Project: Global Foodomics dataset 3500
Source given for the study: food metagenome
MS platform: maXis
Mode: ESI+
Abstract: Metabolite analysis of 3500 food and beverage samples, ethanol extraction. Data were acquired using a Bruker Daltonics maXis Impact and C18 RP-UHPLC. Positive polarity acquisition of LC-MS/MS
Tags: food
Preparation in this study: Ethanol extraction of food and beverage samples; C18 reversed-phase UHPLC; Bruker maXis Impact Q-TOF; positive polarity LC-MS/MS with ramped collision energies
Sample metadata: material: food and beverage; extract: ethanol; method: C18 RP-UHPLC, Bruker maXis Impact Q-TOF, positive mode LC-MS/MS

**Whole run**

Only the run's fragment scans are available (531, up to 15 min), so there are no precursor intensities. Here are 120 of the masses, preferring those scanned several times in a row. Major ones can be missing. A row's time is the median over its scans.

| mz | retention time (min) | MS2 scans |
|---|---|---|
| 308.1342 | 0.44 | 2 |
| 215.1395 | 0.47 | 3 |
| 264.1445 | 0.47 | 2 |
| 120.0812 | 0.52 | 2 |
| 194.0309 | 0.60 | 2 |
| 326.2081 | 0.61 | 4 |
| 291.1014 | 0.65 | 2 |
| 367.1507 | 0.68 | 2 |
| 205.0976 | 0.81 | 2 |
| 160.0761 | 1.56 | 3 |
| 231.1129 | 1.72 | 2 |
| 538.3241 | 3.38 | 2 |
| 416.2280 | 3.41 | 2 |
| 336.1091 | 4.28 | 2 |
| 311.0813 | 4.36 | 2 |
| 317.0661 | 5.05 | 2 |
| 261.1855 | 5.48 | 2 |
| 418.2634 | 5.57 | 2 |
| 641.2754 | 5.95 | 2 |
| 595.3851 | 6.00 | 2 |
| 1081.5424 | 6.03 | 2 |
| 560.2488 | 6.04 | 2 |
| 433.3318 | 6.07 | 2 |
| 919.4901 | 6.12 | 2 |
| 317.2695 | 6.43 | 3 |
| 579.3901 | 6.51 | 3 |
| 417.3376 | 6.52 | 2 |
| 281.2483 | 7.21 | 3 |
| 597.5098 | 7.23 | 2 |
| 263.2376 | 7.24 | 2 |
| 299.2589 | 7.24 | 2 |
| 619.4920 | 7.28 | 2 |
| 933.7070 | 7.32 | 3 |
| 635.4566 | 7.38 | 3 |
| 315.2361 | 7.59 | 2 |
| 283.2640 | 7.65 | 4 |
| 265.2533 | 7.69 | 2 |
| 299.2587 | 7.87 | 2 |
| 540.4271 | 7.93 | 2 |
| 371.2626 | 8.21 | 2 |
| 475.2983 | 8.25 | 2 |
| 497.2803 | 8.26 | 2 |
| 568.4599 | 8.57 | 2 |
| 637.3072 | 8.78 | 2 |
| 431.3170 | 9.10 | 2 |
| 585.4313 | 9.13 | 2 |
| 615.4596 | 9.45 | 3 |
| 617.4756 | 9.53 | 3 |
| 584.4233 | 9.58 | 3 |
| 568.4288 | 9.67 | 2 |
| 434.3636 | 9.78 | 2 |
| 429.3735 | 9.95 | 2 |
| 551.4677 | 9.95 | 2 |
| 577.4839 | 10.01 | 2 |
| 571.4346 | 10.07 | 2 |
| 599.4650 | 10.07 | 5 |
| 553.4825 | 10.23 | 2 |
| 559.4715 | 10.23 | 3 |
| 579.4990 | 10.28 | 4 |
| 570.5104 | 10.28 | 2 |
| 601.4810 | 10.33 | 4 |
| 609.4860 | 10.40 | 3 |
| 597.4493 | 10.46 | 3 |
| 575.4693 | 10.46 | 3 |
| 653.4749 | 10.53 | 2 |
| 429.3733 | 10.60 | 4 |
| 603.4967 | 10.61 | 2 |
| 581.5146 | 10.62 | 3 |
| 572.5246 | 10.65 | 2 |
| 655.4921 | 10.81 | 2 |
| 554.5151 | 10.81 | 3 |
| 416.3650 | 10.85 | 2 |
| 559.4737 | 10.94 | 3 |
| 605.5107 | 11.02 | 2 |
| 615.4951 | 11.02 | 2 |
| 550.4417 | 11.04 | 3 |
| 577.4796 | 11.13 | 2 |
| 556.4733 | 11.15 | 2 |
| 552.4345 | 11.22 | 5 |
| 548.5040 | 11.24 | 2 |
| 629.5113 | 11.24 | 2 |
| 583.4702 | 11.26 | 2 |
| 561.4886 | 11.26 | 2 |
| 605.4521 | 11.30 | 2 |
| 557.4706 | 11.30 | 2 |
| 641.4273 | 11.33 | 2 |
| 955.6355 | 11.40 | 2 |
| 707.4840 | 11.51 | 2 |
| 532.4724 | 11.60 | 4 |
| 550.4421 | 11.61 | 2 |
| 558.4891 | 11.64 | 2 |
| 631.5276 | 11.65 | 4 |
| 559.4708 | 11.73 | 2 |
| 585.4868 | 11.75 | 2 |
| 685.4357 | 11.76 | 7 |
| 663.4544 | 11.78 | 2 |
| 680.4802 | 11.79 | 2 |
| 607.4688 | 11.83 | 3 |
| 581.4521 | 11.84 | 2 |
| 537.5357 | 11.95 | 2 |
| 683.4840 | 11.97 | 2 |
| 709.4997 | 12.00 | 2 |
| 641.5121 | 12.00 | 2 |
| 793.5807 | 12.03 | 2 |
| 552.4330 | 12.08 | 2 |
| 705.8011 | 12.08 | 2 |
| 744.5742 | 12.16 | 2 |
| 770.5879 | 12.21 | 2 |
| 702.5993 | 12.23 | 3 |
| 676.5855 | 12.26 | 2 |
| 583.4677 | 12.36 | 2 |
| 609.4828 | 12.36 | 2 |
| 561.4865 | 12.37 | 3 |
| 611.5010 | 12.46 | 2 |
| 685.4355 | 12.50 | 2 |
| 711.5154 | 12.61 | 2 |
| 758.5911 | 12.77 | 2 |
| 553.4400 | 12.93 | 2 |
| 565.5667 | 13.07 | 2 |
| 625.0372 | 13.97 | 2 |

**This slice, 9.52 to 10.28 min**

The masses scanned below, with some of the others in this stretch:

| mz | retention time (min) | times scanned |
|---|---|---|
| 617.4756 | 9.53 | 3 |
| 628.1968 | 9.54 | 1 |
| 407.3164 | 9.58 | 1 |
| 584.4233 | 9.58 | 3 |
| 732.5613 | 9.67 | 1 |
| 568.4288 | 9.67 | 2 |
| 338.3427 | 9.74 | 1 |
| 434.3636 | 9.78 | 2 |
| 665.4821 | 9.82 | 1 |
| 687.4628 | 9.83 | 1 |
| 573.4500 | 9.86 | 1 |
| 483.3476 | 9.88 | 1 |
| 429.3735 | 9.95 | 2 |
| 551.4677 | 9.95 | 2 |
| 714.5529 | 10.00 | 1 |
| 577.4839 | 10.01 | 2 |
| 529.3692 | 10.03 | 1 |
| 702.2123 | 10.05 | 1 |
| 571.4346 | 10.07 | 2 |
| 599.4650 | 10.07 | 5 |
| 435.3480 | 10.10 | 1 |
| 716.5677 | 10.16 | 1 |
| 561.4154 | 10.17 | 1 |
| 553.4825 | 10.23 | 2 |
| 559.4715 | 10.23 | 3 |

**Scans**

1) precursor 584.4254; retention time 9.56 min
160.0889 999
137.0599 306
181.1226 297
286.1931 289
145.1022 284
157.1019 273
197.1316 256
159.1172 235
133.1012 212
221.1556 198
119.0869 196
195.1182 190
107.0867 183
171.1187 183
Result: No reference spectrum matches. No confident formula. Small ions: 159.1172 C12H15+, 157.1019 C12H13+, 145.1022 C11H13+, 133.1012 C10H13+.

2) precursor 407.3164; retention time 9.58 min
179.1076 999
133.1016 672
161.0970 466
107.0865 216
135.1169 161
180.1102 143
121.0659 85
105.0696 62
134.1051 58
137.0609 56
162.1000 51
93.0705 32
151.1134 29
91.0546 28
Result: Ion C25H43O4+, likely [M+H]+ of C25H42O4; structure open.
Peak assignments:
- 179.1076: C11H15O2+
- 161.0970: C11H13O+
- 137.0609: C8H9O2+
- 135.1169: C10H15+
- 133.1016: C10H13+
- 121.0659: C8H9O+
- 107.0865: C8H11+
- 105.0696: C8H9+
Chance of each structure for C25H42O4 [M+H]+:
- CCCCCCCCCCCCCC(=O)OC1CC(C)(C)C2=CC(=O)OC2(C)C1 (in silico) (0.21)
- other (0.79)

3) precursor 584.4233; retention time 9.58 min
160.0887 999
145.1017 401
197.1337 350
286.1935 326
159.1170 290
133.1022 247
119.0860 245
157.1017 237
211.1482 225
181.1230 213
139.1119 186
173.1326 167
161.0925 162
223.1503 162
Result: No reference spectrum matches. No confident formula. Small ions: 173.1326 C13H17+, 159.1170 C12H15+, 157.1017 C12H13+, 145.1017 C11H13+, 133.1022 C10H13+, 119.0860 C9H11+.

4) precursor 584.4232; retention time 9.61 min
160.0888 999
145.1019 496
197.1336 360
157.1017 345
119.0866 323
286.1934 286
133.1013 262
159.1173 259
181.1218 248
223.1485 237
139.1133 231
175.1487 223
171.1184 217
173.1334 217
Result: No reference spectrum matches. No confident formula. Small ions: 173.1334 C13H17+, 159.1173 C12H15+, 157.1017 C12H13+, 145.1019 C11H13+, 133.1013 C10H13+, 119.0866 C9H11+.

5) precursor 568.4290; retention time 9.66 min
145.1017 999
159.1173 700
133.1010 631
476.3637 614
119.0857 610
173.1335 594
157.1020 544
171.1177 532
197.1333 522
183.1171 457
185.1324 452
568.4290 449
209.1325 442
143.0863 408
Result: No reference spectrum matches. No confident formula. Small ions: 173.1335 C13H17+, 171.1177 C13H15+, 159.1173 C12H15+, 157.1020 C12H13+, 145.1017 C11H13+, 143.0863 C11H11+, 119.0857 C9H11+.

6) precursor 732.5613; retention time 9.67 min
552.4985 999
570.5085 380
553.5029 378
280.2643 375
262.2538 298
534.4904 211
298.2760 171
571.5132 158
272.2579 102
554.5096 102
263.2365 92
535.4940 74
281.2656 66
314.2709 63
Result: The ion is C40H78NO10+.

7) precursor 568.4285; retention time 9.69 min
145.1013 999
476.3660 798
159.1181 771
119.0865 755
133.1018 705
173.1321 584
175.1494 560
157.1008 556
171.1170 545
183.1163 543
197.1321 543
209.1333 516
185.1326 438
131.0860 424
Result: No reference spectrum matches. No confident formula. Small ions: 171.1170 C13H15+, 145.1013 C11H13+, 133.1018 C10H13+, 131.0860 C10H11+, 119.0865 C9H11+.

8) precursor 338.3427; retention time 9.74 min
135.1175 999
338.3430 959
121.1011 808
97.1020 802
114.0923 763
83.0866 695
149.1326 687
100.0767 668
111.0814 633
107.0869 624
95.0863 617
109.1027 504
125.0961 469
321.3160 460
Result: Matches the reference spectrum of FA 22:1 amide: C22H43NO, ion [M+H]+.
Peak assignments:
- 338.3430: C22H44NO+ (precursor)
- 321.3160: C22H41O+ loss of NH3
- 149.1326: C11H17+
- 135.1175: C10H15+
- 125.0961: C8H13O+
- 121.1011: C9H13+
- 114.0923: C6H12NO+
- 111.0814: C7H11O+
- 107.0869: C8H11+
- 100.0767: C5H10NO+
- 97.1020: C7H13+
- 95.0863: C7H11+
- 83.0866: C6H11+

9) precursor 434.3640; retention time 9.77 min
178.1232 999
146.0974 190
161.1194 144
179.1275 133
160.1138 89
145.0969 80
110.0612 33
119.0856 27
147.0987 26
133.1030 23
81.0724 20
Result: Ion C27H48NO3+, likely [M+H]+ of C27H47NO3; structure open.
Peak assignments:
- 178.1232: C11H16NO+
- 146.0974: C10H12N+

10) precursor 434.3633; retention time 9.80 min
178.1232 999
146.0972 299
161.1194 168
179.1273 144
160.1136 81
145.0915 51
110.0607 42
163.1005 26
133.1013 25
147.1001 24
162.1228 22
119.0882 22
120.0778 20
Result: Ion C27H48NO3+, likely [M+H]+ of C27H47NO3; structure open.
Peak assignments:
- 178.1232: C11H16NO+
- 160.1136: C11H14N+
- 146.0972: C10H12N+
- 110.0607: C6H8NO+

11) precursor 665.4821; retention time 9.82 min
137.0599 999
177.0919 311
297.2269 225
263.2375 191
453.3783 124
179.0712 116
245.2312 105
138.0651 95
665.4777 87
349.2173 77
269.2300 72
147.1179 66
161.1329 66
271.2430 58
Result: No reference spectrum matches. No confident formula. Small ions: 161.1329 C12H17+, 147.1179 C11H15+.

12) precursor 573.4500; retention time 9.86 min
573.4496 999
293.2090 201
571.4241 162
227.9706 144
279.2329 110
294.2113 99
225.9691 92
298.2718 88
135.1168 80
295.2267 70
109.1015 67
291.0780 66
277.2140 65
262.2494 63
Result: Ion formula probably C34H62NaO5+. Another ion of the same compound would help confirm this.

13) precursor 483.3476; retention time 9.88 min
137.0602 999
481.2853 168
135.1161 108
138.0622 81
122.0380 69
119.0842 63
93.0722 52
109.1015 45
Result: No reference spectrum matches. Ranked ion formulas (unconfirmed): C31H47O4+ 0.17.

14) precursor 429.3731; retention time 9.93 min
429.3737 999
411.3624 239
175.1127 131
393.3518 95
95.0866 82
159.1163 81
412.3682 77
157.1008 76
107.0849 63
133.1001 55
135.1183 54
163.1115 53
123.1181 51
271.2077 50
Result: The ion is C29H49O2+. This scan alone may not settle the call.
Peak assignments:
- 429.3737: C29H49O2+ (precursor)
- 411.3624: C29H47O+ loss of H2O
- 393.3518: C29H45+ loss of 2 H2O
- 271.2077: C19H27O+
- 175.1127: C12H15O+
- 163.1115: C11H15O+
- 135.1183: C10H15+
- 123.1181: C9H15+
- 95.0866: C7H11+

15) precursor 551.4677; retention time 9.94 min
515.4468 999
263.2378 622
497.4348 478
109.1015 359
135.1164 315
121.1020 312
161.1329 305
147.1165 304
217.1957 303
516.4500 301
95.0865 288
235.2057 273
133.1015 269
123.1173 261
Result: Ion formula probably C34H63O5+.
Peak assignments:
- 515.4468: C34H59O3+ loss of 2 H2O
- 263.2378: C18H31O+
- 235.2057: C16H27O+
- 217.1957: C16H25+
- 161.1329: C12H17+
- 147.1165: C11H15+
- 135.1164: C10H15+
- 133.1015: C10H13+
- 123.1173: C9H15+
- 121.1020: C9H13+
- 109.1015: C8H13+
- 95.0865: C7H11+

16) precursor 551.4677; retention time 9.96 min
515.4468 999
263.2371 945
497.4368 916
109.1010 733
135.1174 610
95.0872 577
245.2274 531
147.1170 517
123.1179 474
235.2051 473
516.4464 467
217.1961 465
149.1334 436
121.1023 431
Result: Ion formula probably C34H63O5+.
Peak assignments:
- 515.4468: C34H59O3+ loss of 2 H2O
- 497.4368: C34H57O2+ loss of 3 H2O
- 263.2371: C18H31O+
- 245.2274: C18H29+
- 217.1961: C16H25+
- 149.1334: C11H17+
- 147.1170: C11H15+
- 135.1174: C10H15+
- 123.1179: C9H15+
- 121.1023: C9H13+
- 109.1010: C8H13+

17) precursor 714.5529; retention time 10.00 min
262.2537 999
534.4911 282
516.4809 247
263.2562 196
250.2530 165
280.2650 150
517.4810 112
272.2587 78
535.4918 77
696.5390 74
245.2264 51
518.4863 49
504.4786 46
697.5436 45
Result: Tentatively the lipid HexCer 34:2;O3 (C40H75NO9, [M+H]+).
Peak assignments:
- 534.4911: C34H64NO3+
- 516.4809: C34H62NO2+
- 504.4786: C33H62NO2+
- 280.2650: C18H34NO+
- 272.2587: C16H34NO2+
- 262.2537: C18H32N+
- 250.2530: C17H32N+
- 245.2264: C18H29+

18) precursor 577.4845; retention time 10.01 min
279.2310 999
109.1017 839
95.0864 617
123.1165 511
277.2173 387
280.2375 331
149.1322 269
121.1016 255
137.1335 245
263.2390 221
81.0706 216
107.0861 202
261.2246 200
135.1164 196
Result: Ion formula probably C36H65O5+.
Peak assignments:
- 277.2173: C18H29O2+
- 263.2390: C18H31O+
- 149.1322: C11H17+
- 137.1335: C10H17+
- 135.1164: C10H15+
- 123.1165: C9H15+
- 121.1016: C9H13+
- 109.1017: C8H13+
- 107.0861: C8H11+
- 95.0864: C7H11+
- 81.0706: C6H9+

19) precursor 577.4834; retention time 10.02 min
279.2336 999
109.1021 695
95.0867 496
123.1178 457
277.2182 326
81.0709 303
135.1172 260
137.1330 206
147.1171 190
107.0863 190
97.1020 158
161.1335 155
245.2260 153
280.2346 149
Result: Ion formula probably C36H65O5+.
Peak assignments:
- 279.2336: C18H31O2+
- 277.2182: C18H29O2+
- 161.1335: C12H17+
- 147.1171: C11H15+
- 137.1330: C10H17+
- 135.1172: C10H15+
- 123.1178: C9H15+
- 109.1021: C8H13+
- 107.0863: C8H11+
- 97.1020: C7H13+
- 95.0867: C7H11+
- 81.0709: C6H9+

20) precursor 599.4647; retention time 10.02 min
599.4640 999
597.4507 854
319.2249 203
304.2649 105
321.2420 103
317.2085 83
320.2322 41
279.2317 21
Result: Ion formula probably C36H64NaO5+. This scan alone may not settle the call.

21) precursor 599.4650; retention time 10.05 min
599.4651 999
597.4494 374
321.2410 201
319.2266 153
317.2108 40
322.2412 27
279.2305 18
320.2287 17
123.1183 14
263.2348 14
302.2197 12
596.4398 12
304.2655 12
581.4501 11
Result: Ion C36H64NaO5+, likely [M+Na]+ of C36H64O5; structure open.
Peak assignments:
- 599.4651: C36H64NaO5+ (precursor)
- 321.2410: C18H34NaO3+
- 319.2266: C18H32NaO3+
- 317.2108: C18H30NaO3+
- 279.2305: C16H32NaO2+

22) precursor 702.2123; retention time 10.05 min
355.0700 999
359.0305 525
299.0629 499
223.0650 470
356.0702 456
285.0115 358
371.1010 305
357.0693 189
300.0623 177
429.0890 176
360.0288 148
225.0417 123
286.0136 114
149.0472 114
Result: Likely siloxane background ion.

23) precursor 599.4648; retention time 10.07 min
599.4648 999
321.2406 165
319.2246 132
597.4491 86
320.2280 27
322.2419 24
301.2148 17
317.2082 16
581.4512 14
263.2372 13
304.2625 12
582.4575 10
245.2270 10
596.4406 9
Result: Ion C36H64NaO5+, likely [M+Na]+ of C36H64O5; structure open.
Peak assignments:
- 599.4648: C36H64NaO5+ (precursor)
- 321.2406: C18H34NaO3+
- 319.2246: C18H32NaO3+
- 301.2148: C18H30NaO2+
- 263.2372: C18H31O+
- 245.2270: C18H29+

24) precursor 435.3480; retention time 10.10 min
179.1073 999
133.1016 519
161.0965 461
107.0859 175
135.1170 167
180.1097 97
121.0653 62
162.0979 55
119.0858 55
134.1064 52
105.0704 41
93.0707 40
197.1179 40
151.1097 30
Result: Tentatively 3-O-palmitoylloliolide, CCCCCCCCCCCCCCCC(=O)OC1CC(C)(C)C2=CC(=O)OC2(C)C1 or a related isomer (C27H46O4, [M+H]+).
Peak assignments:
- 179.1073: C11H15O2+
- 161.0965: C11H13O+
- 135.1170: C10H15+
- 133.1016: C10H13+
- 121.0653: C8H9O+
- 119.0858: C9H11+
- 107.0859: C8H11+
- 105.0704: C8H9+
- 93.0707: C7H9+

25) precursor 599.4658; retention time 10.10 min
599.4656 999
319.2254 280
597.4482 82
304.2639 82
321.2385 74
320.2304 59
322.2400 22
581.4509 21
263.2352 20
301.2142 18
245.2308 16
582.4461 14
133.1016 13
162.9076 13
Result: Ion formula probably C36H64NaO5+. This scan alone may not settle the call.

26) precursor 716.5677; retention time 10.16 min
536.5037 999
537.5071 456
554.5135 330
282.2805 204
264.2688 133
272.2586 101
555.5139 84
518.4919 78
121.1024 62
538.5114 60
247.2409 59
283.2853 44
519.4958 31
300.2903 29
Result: The ion is C40H78NO9+.

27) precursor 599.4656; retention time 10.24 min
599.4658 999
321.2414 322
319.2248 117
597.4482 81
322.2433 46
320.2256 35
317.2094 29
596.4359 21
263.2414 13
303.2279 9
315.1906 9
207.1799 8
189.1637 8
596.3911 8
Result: Ion formula probably C36H64NaO5+. This scan alone may not settle the call.
Peak assignments:
- 599.4658: C36H64NaO5+ (precursor)
- 321.2414: C18H34NaO3+
- 319.2248: C18H32NaO3+
- 317.2094: C18H30NaO3+

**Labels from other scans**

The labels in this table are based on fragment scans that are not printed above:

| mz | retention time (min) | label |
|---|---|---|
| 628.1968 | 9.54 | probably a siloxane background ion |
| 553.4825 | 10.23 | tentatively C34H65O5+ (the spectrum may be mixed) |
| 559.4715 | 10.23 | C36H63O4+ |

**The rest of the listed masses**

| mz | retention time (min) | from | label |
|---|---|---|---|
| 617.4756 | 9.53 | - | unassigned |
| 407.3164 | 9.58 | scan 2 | probably C25H42O4 [M+H]+ |
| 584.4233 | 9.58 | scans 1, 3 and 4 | unassigned |
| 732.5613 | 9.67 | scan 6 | probably C40H78NO10+ |
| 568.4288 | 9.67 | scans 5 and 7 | unassigned |
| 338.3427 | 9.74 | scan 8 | putatively FA 22:1 amide, C22H43NO [M+H]+, usually a lab contaminant |
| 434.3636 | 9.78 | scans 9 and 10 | probably C27H47NO3 [M+H]+ |
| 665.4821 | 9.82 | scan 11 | unassigned |
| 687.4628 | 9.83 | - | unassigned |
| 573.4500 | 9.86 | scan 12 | tentatively C34H62NaO5+ |
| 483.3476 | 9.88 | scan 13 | unassigned |
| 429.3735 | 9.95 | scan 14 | probably C29H49O2+ |
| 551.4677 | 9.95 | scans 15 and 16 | tentatively C34H63O5+ |
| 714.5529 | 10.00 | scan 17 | tentatively HexCer 34:2;O3, C40H75NO9 [M+H]+ |
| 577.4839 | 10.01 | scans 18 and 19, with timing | probably [M+H]+ of the molecule that gives 599.4650 (C36H64O5) |
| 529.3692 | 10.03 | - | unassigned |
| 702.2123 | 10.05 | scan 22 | probably a siloxane background ion |
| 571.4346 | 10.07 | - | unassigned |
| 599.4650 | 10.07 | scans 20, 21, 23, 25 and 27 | probably C36H64O5 [M+Na]+ |
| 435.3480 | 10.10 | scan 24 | tentatively 3-O-palmitoylloliolide or an isomer, C27H46O4 [M+H]+ |
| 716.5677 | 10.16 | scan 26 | probably C40H78NO9+ |
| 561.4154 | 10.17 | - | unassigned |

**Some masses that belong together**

- At 10.07 min, 2 masses probably come from one molecule, C36H64O5: 599.4650 [M+Na]+ and 577.4839 [M+H]+.